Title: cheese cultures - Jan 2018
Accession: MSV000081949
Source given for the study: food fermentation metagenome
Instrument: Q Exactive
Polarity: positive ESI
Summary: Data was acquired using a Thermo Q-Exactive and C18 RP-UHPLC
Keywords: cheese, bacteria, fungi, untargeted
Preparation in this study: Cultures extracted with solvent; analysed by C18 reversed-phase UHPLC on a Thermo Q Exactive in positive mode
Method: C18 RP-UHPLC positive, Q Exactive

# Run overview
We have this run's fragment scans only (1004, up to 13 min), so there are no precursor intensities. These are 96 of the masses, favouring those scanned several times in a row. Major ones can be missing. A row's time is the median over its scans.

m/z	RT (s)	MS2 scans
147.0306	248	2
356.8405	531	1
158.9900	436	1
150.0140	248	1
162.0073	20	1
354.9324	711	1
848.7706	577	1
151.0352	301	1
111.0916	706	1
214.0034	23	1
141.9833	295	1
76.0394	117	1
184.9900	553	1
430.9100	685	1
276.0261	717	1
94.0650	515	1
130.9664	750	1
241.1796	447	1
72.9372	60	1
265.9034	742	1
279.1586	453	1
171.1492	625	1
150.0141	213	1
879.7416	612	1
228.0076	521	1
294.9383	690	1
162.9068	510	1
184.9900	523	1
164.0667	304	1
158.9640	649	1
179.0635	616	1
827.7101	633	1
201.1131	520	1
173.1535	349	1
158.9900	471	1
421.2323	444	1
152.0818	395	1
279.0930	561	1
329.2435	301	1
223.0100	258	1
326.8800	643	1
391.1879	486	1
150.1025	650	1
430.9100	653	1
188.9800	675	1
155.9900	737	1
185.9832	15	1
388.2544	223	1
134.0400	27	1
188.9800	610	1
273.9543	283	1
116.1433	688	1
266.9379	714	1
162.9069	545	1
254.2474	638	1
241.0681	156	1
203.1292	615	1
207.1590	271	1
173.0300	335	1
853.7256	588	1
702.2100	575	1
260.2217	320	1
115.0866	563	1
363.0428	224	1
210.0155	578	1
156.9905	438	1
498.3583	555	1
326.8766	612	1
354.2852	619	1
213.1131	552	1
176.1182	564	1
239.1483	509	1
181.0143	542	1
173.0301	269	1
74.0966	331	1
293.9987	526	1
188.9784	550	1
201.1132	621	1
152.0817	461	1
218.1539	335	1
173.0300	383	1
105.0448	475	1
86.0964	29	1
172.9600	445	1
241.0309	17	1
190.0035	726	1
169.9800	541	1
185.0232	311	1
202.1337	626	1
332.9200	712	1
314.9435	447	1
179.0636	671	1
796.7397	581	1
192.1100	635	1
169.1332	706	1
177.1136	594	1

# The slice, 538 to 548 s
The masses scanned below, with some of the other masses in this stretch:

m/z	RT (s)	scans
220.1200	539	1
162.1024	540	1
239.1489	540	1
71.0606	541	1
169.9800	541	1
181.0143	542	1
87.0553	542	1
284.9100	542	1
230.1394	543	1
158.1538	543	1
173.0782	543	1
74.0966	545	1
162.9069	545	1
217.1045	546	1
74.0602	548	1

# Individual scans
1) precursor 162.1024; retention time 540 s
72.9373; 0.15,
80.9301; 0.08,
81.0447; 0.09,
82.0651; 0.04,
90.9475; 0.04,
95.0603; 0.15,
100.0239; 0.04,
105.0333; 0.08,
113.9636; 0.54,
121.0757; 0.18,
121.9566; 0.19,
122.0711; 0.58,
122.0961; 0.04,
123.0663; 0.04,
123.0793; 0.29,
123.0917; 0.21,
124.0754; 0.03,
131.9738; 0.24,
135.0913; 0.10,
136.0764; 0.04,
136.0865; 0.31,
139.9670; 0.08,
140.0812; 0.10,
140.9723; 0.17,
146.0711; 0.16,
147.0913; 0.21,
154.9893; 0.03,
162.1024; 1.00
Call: Best ion formula, uncertain: C9H12N3+.
Peaks:
81.0447: C4H5N2+ (C5H7N lost)
82.0651: C5H8N+ (C4H4N2 lost)
95.0603: C5H7N2+ (C4H5N lost)
121.0757: C7H9N2+ (C2H3N lost)
122.0711: C6H8N3+ (C3H4 lost)
122.0961: C8H12N+ (CN2 lost)
123.0793: C6H9N3+•
123.0917: C7H11N2+ (C2HN lost)
135.0913: C8H11N2+ (HCN lost)
136.0865: C7H10N3+ (C2H2 lost)
146.0711: C8H8N3+ (CH4 lost)
162.1024: C9H12N3+ (precursor)

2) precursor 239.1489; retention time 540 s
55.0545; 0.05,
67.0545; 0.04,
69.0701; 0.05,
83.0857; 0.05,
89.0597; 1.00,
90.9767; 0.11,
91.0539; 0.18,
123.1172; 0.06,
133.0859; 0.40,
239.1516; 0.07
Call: Tentatively pentaethylene glycol, OCCOCCOCCOCCOCCO (C10H22O6, [M+H]+). Class: Organooxygen compounds.
Peaks:
55.0545: C4H7+
67.0545: C5H7+
69.0701: C5H9+
83.0857: C6H11+
89.0597: C4H9O2+
91.0539: C7H7+
123.1172: C9H15+
133.0859: C6H13O3+
Structure candidates for C10H22O6 [M+H]+, most likely first:
pentaethylene glycol, OCCOCCOCCOCCOCCO, p=65%
none of these, p=35%

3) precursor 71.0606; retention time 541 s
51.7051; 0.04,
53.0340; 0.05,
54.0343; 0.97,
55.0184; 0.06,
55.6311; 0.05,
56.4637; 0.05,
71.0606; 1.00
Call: Likely formula C3H6N2 ([M+H]+, ion C3H7N2+). Class: Organonitrogen compounds.
Peaks:
54.0343: C3H4N+ (NH3 lost)
71.0606: C3H7N2+ (precursor)
Structure candidates for C3H6N2 [M+H]+, most likely first:
Aminopropionitrile, N#CCCN, p=41%
2-Imidazoline, C1=NCCN1, p=3%
2-iminocyclopropan-1-amine, N=C1CC1N, p=3%
none of these, p=53%

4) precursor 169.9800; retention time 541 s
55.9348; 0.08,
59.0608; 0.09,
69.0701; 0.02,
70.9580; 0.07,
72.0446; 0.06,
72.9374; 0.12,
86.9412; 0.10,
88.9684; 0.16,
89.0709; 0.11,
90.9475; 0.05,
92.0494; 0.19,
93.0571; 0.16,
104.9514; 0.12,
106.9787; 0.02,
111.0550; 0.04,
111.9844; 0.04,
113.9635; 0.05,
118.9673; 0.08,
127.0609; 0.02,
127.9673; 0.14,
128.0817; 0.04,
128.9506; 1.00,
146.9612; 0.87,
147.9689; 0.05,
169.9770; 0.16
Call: Likely inorganic or metal-containing ion.

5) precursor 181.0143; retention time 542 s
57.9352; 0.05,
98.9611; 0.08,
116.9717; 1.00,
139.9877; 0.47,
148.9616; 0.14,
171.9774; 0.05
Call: Likely inorganic or metal-containing ion.

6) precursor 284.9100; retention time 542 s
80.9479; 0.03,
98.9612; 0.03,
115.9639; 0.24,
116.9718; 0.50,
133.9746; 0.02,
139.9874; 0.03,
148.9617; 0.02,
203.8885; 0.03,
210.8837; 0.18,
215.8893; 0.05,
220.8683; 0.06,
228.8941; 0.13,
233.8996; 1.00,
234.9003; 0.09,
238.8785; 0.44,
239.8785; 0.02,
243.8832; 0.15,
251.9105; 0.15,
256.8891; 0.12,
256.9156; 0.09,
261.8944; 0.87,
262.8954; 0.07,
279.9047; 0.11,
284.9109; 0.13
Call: Likely inorganic or metal-containing ion.

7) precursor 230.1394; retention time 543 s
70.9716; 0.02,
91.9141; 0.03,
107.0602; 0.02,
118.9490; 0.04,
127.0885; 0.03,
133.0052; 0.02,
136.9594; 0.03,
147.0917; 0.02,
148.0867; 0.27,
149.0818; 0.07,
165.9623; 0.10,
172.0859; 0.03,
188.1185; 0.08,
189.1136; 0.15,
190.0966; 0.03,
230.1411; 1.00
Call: The ion is C12H16N5+. A better scan would help confirm this.
Peaks:
107.0602: C6H7N2+
147.0917: C9H11N2+ (C3H5N3 lost)
148.0867: C8H10N3+ (C4H6N2 lost)
149.0818: C7H9N4+ (C5H7N lost)
172.0859: C10H10N3+ (C2H6N2 lost)
188.1185: C11H14N3+ (CH2N2 lost)
189.1136: C10H13N4+ (C2H3N lost)
230.1411: C12H16N5+ (precursor)

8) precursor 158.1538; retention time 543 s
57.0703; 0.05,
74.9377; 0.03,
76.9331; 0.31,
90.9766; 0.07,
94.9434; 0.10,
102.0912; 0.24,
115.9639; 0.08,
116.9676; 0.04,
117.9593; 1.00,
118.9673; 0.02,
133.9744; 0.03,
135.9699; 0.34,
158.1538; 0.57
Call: Best ion formula, uncertain: C9H20NO+. Some main peaks are unassigned, so the spectrum may be mixed.

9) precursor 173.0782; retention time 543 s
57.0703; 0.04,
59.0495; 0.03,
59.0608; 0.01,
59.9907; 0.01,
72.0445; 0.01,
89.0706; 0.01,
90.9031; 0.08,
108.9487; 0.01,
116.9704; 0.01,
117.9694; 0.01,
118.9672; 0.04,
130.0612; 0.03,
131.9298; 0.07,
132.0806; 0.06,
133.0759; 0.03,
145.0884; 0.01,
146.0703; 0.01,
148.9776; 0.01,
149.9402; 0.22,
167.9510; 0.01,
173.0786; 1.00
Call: Likely inorganic or metal-containing ion.

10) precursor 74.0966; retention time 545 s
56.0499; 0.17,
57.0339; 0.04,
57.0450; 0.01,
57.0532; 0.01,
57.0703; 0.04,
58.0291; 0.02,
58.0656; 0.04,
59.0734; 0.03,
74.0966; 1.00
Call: Likely formula C4H11N ([M+H]+, ion C4H12N+).

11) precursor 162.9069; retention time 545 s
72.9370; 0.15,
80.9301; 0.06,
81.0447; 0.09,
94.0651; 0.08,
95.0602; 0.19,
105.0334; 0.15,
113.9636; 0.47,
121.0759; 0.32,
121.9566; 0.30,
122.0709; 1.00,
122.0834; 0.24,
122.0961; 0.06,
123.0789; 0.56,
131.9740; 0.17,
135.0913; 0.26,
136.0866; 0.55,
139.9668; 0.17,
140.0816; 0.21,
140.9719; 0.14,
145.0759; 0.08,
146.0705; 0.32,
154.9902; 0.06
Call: Formula: undetermined. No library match.

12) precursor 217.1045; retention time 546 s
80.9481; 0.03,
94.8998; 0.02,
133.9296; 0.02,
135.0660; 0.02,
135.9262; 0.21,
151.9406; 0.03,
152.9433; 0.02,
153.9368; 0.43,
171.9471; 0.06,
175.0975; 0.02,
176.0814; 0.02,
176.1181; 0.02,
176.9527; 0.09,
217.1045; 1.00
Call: Likely inorganic or metal-containing ion. A better scan would help confirm this.

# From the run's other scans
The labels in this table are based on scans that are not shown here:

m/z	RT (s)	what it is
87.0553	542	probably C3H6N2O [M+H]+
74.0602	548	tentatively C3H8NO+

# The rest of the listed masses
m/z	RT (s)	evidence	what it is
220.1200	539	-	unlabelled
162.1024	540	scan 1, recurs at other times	tentatively C9H12N3+ (perhaps background, or a peak's tail)
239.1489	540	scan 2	tentatively pentaethylene glycol, C10H22O6 [M+H]+, usually a lab contaminant
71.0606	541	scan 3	probably C3H6N2 [M+H]+
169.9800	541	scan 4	probably an inorganic or metal-containing ion
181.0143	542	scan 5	probably an inorganic or metal-containing ion
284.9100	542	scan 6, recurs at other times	probably an inorganic or metal-containing ion (perhaps background, or a peak's tail)
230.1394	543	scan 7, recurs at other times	probably C12H16N5+ (perhaps background, or a peak's tail)
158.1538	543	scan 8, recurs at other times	tentatively C9H20NO+ (the spectrum may be mixed) (perhaps background, or a peak's tail)
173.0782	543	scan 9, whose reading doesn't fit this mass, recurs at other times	unlabelled (perhaps background, or a peak's tail)
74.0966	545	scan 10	probably C4H11N [M+H]+
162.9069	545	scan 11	unlabelled
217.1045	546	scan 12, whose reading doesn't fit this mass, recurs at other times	unlabelled (perhaps background, or a peak's tail)